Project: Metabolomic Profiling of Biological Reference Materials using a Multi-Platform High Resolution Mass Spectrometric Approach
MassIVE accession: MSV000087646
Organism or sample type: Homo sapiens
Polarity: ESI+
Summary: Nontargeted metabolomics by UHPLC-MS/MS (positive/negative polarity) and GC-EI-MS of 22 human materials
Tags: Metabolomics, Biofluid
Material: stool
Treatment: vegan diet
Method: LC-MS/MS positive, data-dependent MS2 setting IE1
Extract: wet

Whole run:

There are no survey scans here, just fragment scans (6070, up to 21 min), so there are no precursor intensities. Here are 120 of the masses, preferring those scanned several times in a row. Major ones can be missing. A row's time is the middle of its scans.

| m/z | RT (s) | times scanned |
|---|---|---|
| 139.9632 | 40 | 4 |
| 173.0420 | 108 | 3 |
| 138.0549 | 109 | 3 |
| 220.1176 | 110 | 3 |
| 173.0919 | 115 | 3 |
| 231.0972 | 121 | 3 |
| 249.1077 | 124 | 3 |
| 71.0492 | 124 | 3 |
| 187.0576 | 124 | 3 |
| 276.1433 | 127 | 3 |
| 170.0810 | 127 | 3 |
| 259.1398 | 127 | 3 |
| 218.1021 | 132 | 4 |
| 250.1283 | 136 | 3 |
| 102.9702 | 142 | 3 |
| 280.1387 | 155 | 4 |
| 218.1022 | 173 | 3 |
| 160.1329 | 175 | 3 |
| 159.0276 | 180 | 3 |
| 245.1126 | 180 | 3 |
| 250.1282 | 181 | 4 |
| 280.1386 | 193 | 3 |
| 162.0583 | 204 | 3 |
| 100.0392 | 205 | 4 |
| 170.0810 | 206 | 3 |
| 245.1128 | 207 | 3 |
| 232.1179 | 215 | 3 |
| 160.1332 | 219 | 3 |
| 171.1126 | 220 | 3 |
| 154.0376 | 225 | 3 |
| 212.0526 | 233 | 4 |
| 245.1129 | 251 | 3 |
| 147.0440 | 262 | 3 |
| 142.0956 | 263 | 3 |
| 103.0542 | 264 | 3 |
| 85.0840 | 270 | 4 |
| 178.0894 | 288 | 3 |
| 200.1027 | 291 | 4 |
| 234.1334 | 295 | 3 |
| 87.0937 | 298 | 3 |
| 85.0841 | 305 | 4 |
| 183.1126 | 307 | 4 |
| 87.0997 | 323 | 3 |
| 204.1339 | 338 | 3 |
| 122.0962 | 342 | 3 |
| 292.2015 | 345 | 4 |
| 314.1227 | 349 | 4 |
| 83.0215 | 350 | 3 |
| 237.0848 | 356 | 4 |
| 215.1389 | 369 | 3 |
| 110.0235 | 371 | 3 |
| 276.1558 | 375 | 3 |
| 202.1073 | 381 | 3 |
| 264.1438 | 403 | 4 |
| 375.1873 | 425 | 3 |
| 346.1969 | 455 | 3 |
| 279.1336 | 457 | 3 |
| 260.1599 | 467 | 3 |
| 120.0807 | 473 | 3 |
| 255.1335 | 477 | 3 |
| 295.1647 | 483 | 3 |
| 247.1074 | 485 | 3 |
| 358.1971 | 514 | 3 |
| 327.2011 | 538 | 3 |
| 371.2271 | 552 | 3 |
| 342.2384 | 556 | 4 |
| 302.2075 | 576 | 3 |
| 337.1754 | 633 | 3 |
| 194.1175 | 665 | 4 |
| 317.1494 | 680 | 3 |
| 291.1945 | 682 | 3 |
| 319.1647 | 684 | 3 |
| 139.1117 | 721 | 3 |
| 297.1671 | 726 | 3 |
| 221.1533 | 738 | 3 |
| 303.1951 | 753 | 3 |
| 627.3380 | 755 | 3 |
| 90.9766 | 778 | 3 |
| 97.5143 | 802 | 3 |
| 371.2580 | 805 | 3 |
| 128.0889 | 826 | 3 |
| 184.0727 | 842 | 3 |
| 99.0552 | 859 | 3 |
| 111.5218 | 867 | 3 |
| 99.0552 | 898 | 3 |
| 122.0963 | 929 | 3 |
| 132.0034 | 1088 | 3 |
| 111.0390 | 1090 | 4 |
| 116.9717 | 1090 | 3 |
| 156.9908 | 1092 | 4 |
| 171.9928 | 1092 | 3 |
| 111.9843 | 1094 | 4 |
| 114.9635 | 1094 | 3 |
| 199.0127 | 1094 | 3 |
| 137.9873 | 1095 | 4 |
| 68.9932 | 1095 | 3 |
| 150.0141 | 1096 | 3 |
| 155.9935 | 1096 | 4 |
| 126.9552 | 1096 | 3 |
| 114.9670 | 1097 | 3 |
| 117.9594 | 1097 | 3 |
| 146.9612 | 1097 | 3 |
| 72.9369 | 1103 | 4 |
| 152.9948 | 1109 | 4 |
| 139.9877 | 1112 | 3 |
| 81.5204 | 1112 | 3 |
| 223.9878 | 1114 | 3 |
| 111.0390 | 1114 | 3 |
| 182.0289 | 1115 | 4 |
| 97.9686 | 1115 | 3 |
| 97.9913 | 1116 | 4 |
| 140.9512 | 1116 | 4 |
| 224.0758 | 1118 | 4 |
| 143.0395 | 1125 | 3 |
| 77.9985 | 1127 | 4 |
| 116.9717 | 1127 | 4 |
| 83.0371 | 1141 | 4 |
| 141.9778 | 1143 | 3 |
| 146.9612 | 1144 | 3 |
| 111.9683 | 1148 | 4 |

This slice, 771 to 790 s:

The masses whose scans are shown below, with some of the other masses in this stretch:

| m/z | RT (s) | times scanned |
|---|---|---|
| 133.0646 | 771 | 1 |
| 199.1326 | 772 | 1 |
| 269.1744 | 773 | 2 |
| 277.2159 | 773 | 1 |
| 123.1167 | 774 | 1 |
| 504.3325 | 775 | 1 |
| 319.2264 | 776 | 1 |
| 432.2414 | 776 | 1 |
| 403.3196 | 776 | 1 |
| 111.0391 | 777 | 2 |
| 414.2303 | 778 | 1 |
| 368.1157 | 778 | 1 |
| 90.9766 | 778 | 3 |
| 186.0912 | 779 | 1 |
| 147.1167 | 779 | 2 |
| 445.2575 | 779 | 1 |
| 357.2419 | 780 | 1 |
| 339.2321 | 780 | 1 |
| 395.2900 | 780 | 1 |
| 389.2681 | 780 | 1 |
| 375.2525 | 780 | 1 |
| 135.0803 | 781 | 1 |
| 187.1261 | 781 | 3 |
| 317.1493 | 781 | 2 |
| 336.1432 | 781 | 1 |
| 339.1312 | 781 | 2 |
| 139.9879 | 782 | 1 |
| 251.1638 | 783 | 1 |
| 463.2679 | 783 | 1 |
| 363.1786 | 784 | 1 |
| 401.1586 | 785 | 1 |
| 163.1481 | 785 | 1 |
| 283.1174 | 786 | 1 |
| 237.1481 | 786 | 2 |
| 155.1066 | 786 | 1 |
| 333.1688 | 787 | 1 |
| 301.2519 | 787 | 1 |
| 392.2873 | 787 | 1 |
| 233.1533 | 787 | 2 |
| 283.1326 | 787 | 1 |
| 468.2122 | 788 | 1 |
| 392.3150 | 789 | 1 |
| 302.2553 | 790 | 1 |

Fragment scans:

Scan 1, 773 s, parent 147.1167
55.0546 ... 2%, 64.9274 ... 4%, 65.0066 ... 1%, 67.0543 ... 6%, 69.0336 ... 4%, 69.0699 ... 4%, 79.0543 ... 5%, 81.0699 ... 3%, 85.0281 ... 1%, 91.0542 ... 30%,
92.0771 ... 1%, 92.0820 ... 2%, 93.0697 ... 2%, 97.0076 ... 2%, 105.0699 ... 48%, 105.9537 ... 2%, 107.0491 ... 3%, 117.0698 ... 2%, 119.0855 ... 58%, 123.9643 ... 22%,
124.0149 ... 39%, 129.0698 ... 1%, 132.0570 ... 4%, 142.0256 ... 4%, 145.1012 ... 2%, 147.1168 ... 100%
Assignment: Ion formula C11H15+; adduct and structure open. (p = 1.00).
Peaks:
  55.0546 C4H7+ (loss of C7H8)
  67.0543 C5H7+ (loss of C6H8)
  69.0699 C5H9+ (loss of C6H6)
  79.0543 C6H7+ (loss of C5H8)
  81.0699 C6H9+ (loss of C5H6)
  91.0542 C7H7+ (loss of C4H8)
  105.0699 C8H9+ (loss of C3H6)
  119.0855 C9H11+ (loss of C2H4)
  147.1168 C11H15+ (precursor)

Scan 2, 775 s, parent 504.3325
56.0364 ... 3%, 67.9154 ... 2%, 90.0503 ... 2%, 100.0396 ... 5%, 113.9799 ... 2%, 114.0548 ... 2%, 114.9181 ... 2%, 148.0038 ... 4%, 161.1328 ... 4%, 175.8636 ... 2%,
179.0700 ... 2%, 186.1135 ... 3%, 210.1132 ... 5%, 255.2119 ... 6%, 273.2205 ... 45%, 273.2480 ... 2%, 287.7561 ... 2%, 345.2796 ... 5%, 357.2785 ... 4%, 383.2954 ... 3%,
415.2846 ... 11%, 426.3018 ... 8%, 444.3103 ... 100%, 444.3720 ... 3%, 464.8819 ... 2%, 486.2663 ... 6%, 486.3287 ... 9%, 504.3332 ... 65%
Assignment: Likely formula C29H45NO6 ([M+H]+, ion C29H46NO6+). (p = 0.92).
Peaks:
  100.0396 C4H6NO2+
  161.1328 C12H17+
  210.1132 C11H16NO3+
  273.2205 C19H29O+
  345.2796 C23H37O2+
  415.2846 C26H39O4+ (loss of C3H7NO2)
  444.3103 C27H42NO4+ (loss of C2H4O2)
  504.3332 C29H46NO6+ (precursor)
Structure candidates for C29H45NO6 [M+H]+, most likely first:
  CC(=O)OC1CC(C(=O)O)CNC12OC1CC3C4CCC5CC(O)CCC5(C)C4CCC3(C)C1C2C (in silico) (11%)
  something else (89%)

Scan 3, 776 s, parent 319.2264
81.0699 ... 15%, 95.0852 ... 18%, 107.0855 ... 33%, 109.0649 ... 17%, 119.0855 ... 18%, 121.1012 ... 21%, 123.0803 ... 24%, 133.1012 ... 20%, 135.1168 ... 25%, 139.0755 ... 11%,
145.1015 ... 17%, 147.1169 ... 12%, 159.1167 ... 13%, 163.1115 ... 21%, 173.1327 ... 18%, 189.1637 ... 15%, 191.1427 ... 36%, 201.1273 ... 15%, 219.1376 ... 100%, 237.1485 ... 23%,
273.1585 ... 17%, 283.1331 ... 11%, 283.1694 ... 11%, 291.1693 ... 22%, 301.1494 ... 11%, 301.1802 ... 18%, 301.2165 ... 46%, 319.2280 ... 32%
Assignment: Ion formula C20H31O3+; adduct and structure open. (p = 1.00).
Peaks:
  81.0699 C6H9+
  95.0852 C7H11+
  107.0855 C8H11+
  109.0649 C7H9O+
  119.0855 C9H11+
  121.1012 C9H13+
  123.0803 C8H11O+
  133.1012 C10H13+
  135.1168 C10H15+
  139.0755 C8H11O2+
  145.1015 C11H13+
  147.1169 C11H15+
  159.1167 C12H15+
  163.1115 C11H15O+
  173.1327 C13H17+
  189.1637 C14H21+
  191.1427 C13H19O+
  201.1273 C14H17O+
  219.1376 C14H19O2+
  237.1485 C14H21O3+ (loss of C6H10)
  301.2165 C20H29O2+ (loss of H2O)
  319.2280 C20H31O3+ (precursor)

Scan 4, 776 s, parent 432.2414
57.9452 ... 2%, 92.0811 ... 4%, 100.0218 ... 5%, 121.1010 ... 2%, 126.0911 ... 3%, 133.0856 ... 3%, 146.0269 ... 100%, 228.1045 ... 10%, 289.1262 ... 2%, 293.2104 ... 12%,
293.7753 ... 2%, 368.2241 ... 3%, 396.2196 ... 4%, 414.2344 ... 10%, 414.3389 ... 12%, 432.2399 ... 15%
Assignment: Best ion formula, uncertain: C21H38NO6S+. This scan alone may not settle the call. (p = 0.67).
Peaks:
  100.0218 C4H6NS+
  146.0269 C5H8NO2S+
  228.1045 C11H18NO2S+
  293.2104 C18H29O3+
  432.2399 C21H38NO6S+ (precursor)
Structure candidates for C21H37NO6S [M+H]+, most likely first:
  CCCCCC(O)C(C=CC(=O)CCCCCCCC(=O)O)SCC(N)C(=O)O (in silico) (8%)
  CCCCCC1OC1C(CC(=O)CCCCCCCC(=O)O)SCC(N)C(=O)O (in silico) (4%)
  something else (88%)

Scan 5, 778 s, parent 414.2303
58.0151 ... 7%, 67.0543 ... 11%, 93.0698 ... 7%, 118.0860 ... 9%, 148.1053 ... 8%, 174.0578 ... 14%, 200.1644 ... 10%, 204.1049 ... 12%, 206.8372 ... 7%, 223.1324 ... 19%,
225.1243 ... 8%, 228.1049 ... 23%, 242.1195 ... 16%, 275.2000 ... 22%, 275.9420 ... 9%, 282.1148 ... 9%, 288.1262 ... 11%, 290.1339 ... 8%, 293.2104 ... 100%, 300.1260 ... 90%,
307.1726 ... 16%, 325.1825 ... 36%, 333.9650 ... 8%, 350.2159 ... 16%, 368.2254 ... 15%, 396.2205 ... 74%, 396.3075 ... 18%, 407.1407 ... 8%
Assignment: Likely formula C21H35NO5S ([M+H]+, ion C21H36NO5S+). (p = 0.72).
Peaks:
  67.0543 C5H7+
  93.0698 C7H9+
  118.0860 C5H12NO2+
  174.0578 C7H12NO2S+
  200.1644 C11H22NO2+
  204.1049 C9H18NO2S+
  223.1324 C13H19O3+
  228.1049 C11H18NO2S+
  275.2000 C18H27O2+
  282.1148 C14H20NO3S+
  288.1262 C13H22NO4S+
  293.2104 C18H29O3+
  300.1260 C14H22NO4S+
  307.1726 C18H27O2S+
  325.1825 C18H29O3S+ (loss of C3H7NO2)
  350.2159 C20H32NO2S+ (loss of CH2O2 + H2O)
  368.2254 C20H34NO3S+ (loss of CH2O2)
  396.2205 C21H34NO4S+ (loss of H2O)

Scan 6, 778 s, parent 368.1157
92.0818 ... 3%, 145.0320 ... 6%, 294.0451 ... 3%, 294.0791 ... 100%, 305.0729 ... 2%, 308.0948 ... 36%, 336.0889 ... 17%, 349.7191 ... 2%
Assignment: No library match. Tentative formulas, best first: C20H19ClN3O2+ 0.70. Top candidate: [M+H]+ of C20H18ClN3O2. Under C20H19ClN3O2+: assigned product ions: 336.0889 C19H15ClN3O+, 308.0948 C18H15ClN3+, 294.0791 C17H13ClN3+. Neutral losses: CH4O to 336.0889, C2H4O2 to 308.0948.

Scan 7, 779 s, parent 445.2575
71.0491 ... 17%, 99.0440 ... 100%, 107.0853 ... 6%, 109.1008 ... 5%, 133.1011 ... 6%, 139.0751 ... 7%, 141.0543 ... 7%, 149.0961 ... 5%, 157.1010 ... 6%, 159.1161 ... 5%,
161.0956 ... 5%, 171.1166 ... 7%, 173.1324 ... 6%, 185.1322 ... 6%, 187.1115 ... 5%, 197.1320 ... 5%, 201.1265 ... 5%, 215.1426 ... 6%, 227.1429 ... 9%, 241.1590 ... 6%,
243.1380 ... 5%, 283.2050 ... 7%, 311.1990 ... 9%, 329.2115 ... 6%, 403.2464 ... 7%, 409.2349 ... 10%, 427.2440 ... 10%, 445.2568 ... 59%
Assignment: Best ion formula, uncertain: C26H37O6+. Another ion of the same compound would help confirm this. (p = 0.87).
Peaks:
  71.0491 C4H7O+
  99.0440 C5H7O2+
  107.0853 C8H11+
  109.1008 C8H13+
  133.1011 C10H13+
  139.0751 C8H11O2+
  141.0543 C7H9O3+
  149.0961 C10H13O+
  157.1010 C12H13+
  159.1161 C12H15+
  161.0956 C11H13O+
  171.1166 C13H15+
  173.1324 C13H17+
  185.1322 C14H17+
  187.1115 C13H15O+
  197.1320 C15H17+
  201.1265 C14H17O+
  215.1426 C15H19O+
  227.1429 C16H19O+
  241.1590 C17H21O+
  243.1380 C16H19O2+
  283.2050 C20H27O+
  329.2115 C21H29O3+
  403.2464 C24H35O5+ (loss of C2H2O)
  445.2568 C26H37O6+ (precursor)

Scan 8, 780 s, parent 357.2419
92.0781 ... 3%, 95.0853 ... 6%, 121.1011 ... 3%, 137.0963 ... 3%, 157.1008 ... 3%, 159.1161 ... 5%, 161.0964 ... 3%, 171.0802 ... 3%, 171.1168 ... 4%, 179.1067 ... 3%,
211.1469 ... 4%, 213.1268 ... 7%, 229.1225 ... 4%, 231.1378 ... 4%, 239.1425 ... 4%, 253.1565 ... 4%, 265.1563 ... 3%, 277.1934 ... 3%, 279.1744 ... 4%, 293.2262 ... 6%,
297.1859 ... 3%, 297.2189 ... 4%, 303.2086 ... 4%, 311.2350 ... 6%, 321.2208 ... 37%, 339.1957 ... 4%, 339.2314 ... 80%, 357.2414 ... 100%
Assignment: Level 3: related to the [M+H-H2O]+ ion of 12-Ketolithocholic acid, CC(CCC(=O)O)C1CCC2C3CCC4CC(O)CCC4(C)C3CC(=O)C12C, with -CH4 (-16.0313 Da). That gives C23H33O3+. Treat the relationship as a lead only.
Peaks:
  95.0853 C7H11+
  121.1011 C9H13+
  157.1008 C12H13+
  159.1161 C12H15+
  171.1168 C13H15+
  213.1268 C15H17O+
  231.1378 C15H19O2+
  239.1425 C17H19O+
  293.2262 C22H29+ (loss of CH2O2 + H2O)
  321.2208 C23H29O+ (loss of 2 H2O)
  339.2314 C23H31O2+ (loss of H2O)
  357.2414 C23H33O3+ (precursor)

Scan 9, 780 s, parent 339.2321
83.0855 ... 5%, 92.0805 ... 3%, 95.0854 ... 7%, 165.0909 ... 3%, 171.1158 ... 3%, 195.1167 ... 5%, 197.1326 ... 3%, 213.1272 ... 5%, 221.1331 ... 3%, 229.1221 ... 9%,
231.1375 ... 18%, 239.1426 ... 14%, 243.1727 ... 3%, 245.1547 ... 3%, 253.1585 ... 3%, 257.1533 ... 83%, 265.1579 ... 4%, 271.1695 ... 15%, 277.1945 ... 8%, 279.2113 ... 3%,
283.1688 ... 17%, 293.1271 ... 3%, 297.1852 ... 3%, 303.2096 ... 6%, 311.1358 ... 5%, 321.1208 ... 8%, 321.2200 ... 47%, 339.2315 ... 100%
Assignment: Best ion formula, uncertain: C23H31O2+. (p = 0.81).
Peaks:
  83.0855 C6H11+
  95.0854 C7H11+
  165.0909 C10H13O2+
  195.1167 C15H15+
  213.1272 C15H17O+
  221.1331 C17H17+
  229.1221 C15H17O2+
  231.1375 C15H19O2+
  239.1426 C17H19O+
  257.1533 C17H21O2+ (loss of C6H10)
  265.1579 C19H21O+ (loss of C4H10O)
  271.1695 C18H23O2+ (loss of C5H8)
  277.1945 C21H25+ (loss of C2H6O2)
  283.1688 C19H23O2+ (loss of C4H8)
  303.2096 C23H27+ (loss of 2 H2O)
  321.2200 C23H29O+ (loss of H2O)
  339.2315 C23H31O2+ (precursor)

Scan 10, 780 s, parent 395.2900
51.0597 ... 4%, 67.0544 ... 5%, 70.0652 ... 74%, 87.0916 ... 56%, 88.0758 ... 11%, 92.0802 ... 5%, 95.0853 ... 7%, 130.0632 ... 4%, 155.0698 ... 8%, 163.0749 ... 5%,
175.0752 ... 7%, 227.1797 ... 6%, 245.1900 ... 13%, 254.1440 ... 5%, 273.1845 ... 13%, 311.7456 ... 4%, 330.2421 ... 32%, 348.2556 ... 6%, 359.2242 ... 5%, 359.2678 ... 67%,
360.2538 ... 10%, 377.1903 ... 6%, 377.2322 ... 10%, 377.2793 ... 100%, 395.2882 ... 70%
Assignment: Likely formula C22H38N2O4 ([M+H]+, ion C22H39N2O4+). (p = 0.81).
Peaks:
  67.0544 C5H7+
  70.0652 C4H8N+
  87.0916 C4H11N2+
  88.0758 C4H10NO+
  95.0853 C7H11+
  155.0698 C8H11O3+
  163.0749 C10H11O2+
  175.0752 C11H11O2+
  245.1900 C17H25O+
  330.2421 C21H32NO2+
  359.2678 C22H35N2O2+ (loss of 2 H2O)
  360.2538 C22H34NO3+ (loss of H2O + NH3)
  377.2793 C22H37N2O3+ (loss of H2O)
  395.2882 C22H39N2O4+ (precursor)

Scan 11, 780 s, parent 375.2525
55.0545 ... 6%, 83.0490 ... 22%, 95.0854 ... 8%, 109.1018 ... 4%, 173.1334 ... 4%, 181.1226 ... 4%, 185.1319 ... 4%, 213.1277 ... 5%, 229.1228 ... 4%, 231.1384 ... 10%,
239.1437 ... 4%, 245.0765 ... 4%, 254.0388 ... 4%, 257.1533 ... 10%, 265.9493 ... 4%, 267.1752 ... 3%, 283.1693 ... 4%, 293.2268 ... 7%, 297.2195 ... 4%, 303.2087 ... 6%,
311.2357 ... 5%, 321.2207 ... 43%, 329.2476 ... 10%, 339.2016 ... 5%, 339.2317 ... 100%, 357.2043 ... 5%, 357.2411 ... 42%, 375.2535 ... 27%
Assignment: Ion formula C23H35O4+; adduct and structure open. (p = 1.00).
Peaks:
  55.0545 C4H7+
  83.0490 C5H7O+
  95.0854 C7H11+
  185.1319 C14H17+
  213.1277 C15H17O+
  229.1228 C15H17O2+
  231.1384 C15H19O2+
  257.1533 C17H21O2+
  293.2268 C22H29+
  311.2357 C22H31O+ (loss of CH2O2 + H2O)
  321.2207 C23H29O+ (loss of 3 H2O)
  329.2476 C22H33O2+ (loss of CH2O2)
  339.2317 C23H31O2+ (loss of 2 H2O)
  357.2411 C23H33O3+ (loss of H2O)
  375.2535 C23H35O4+ (precursor)

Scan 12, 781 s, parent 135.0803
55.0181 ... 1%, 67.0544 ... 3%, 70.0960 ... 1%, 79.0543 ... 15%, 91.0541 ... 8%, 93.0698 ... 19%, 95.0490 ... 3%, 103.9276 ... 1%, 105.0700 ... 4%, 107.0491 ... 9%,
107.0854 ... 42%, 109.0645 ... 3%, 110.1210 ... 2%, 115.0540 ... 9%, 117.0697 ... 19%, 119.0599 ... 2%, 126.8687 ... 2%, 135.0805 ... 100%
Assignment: Ion formula C9H11O+; adduct and structure open. (p = 1.00).
Peaks:
  67.0544 C5H7+ (loss of C4H4O)
  79.0543 C6H7+ (loss of C3H4O)
  91.0541 C7H7+ (loss of C2H4O)
  93.0698 C7H9+ (loss of C2H2O)
  95.0490 C6H7O+ (loss of C3H4)
  105.0700 C8H9+ (loss of CH2O)
  107.0491 C7H7O+ (loss of C2H4)
  107.0854 C8H11+ (loss of CO)
  109.0645 C7H9O+ (loss of C2H2)
  117.0697 C9H9+ (loss of H2O)
  135.0805 C9H11O+ (precursor)

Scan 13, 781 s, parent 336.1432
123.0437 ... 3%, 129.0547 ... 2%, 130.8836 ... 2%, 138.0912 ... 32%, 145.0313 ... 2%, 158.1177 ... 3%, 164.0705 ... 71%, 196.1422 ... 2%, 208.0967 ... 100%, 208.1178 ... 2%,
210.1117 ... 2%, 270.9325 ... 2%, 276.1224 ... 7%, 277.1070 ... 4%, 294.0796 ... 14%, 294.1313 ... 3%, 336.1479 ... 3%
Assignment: Ion formula C17H22NO6+; adduct and structure open. (p = 0.94).
Peaks:
  138.0912 C8H12NO+
  164.0705 C9H10NO2+
  208.0967 C11H14NO3+
  276.1224 C15H18NO4+ (loss of C2H4O2)
  336.1479 C17H22NO6+ (precursor)

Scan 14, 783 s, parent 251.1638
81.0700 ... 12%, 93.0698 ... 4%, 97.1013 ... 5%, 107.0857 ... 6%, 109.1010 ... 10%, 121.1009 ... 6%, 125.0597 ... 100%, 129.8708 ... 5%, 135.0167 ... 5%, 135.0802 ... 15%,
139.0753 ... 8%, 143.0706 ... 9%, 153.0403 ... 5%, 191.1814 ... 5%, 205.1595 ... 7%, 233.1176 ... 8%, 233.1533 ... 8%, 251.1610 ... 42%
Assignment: Ion formula C15H23O3+; adduct and structure open. (p = 1.00).
Peaks:
  81.0700 C6H9+
  93.0698 C7H9+
  97.1013 C7H13+
  107.0857 C8H11+
  109.1010 C8H13+
  121.1009 C9H13+
  125.0597 C7H9O2+
  135.0802 C9H11O+
  139.0753 C8H11O2+
  143.0706 C7H11O3+
  205.1595 C14H21O+ (loss of CH2O2)
  233.1533 C15H21O2+ (loss of H2O)

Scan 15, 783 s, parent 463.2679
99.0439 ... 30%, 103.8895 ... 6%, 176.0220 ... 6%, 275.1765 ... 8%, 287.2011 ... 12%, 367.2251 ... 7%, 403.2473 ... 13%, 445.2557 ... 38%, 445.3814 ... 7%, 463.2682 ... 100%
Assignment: Ion formula C26H39O7+; adduct and structure open. This scan alone may not settle the call.

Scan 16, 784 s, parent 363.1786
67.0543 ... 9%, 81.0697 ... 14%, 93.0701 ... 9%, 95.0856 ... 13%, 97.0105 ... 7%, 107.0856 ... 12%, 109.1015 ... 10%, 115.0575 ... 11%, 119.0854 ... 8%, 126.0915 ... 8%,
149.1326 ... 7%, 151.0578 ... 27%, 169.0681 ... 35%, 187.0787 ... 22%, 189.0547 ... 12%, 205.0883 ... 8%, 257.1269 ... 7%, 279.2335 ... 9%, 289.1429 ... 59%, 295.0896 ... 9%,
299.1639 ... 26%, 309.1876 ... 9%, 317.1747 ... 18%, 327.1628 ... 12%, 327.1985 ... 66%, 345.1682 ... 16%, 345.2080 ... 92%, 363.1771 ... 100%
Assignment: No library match. No formula scored well. Neutral losses: H2O to 345.1682, CH2O2 + H2O to 299.1639. Small ions: 149.1326 C11H17+, 126.0915 C7H12NO+, 119.0854 C9H11+, 109.1015 C8H13+, 107.0856 C8H11+, 95.0856 C7H11+, 93.0701 C7H9+, 81.0697 C6H9+, 67.0543 C5H7+.

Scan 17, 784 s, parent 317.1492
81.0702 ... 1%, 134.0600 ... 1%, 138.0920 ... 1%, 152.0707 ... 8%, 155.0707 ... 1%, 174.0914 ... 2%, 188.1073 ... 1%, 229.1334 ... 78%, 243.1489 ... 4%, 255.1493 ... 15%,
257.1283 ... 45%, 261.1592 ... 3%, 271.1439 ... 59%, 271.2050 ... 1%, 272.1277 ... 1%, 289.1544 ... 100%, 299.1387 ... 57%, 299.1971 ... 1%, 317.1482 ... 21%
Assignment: Likely formula C17H20N2O4 ([M+H]+, ion C17H21N2O4+). (p = 0.86). Class: Tetrapyrroles and derivatives.
Peaks:
  152.0707 C8H10NO2+
  229.1334 C14H17N2O+ (loss of C3H4O3)
  243.1489 C15H19N2O+ (loss of C2H2O3)
  255.1493 C16H19N2O+ (loss of CH2O3)
  257.1283 C15H17N2O2+ (loss of C2H4O2)
  271.1439 C16H19N2O2+ (loss of CH2O2)
  289.1544 C16H21N2O3+ (loss of CO)
  299.1387 C17H19N2O3+ (loss of H2O)
  317.1482 C17H21N2O4+ (precursor)
Structure candidates for C17H20N2O4 [M+H]+, most likely first:
  CCC1=C(C)C(=O)NC1=Cc1[nH]c(C=O)c(CCC(=O)O)c1C (in silico) (11%)
  CCC1=C(C)C(=Cc2[nH]c(C=O)c(CCC(=O)O)c2C)NC1=O (in silico) (5%)
  something else (84%)

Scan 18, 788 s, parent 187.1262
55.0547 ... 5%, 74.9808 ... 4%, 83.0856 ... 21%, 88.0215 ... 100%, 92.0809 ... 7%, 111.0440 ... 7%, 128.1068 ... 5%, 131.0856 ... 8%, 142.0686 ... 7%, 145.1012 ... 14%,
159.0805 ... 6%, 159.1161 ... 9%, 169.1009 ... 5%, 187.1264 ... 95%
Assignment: Tentatively 3-cyclohexyl-1,1-dimethylthiourea, CN(C)C(=S)NC1CCCCC1 (C9H18N2S, [M+H]+). (p = 0.53).
Peaks:
  55.0547 C4H7+
  83.0856 C6H11+
  88.0215 C3H6NS+ (loss of C6H13N)
  142.0686 C7H12NS+ (loss of C2H7N)
  187.1264 C9H19N2S+ (precursor)
Structure candidates for C9H18N2S [M+H]+, most likely first:
  3-cyclohexyl-1,1-dimethylthiourea, CN(C)C(=S)NC1CCCCC1 (53%)
  something else (47%)

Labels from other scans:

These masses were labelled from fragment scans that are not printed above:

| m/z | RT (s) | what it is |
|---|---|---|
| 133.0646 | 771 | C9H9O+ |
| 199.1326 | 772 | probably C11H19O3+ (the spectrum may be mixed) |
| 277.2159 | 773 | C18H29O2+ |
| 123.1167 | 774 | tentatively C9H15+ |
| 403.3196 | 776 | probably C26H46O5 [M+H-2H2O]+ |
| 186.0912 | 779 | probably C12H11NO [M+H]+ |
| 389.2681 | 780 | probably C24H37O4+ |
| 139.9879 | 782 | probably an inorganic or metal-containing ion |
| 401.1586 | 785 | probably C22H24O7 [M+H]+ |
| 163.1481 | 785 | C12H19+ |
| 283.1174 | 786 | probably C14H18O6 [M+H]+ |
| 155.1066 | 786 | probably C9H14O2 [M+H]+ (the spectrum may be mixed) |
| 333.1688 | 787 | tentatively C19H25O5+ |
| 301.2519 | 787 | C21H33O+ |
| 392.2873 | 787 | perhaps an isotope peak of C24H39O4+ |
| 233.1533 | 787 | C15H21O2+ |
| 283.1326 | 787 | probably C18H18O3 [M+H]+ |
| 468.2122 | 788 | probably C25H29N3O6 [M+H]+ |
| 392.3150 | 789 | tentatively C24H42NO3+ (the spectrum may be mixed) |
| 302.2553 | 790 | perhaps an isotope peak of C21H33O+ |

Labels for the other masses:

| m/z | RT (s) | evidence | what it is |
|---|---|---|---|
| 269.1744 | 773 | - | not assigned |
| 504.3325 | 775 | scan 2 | probably C29H45NO6 [M+H]+ |
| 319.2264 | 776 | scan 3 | C20H31O3+ |
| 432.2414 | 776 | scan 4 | tentatively C21H38NO6S+ |
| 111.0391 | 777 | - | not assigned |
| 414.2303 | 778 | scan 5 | probably C21H35NO5S [M+H]+ |
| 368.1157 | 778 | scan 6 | not assigned |
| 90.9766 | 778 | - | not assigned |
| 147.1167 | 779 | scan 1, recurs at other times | C11H15+ (perhaps background, or a peak's tail) |
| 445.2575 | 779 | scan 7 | tentatively C26H37O6+ |
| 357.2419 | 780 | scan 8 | C23H33O3+ |
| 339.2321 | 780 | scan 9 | tentatively C23H31O2+ |
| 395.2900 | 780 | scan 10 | probably C22H38N2O4 [M+H]+ |
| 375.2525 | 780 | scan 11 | C23H35O4+ |
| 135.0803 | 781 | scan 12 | C9H11O+ |
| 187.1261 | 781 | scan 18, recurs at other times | tentatively 3-cyclohexyl-1,1-dimethylthiourea, C9H18N2S [M+H]+ (perhaps background, or a peak's tail) |
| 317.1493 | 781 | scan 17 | probably C17H20N2O4 [M+H]+ |
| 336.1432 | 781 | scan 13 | C17H22NO6+ |
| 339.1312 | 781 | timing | probably [M+Na]+ of the molecule that gives 317.1493 (C17H20N2O4) |
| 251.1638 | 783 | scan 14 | C15H23O3+ |
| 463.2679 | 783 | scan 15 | probably C26H39O7+ |
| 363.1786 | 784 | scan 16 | not assigned |
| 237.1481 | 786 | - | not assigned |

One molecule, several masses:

- At 781 s, 2 masses probably come from one molecule, C17H20N2O4: 317.1493 [M+H]+ and 339.1312 [M+Na]+.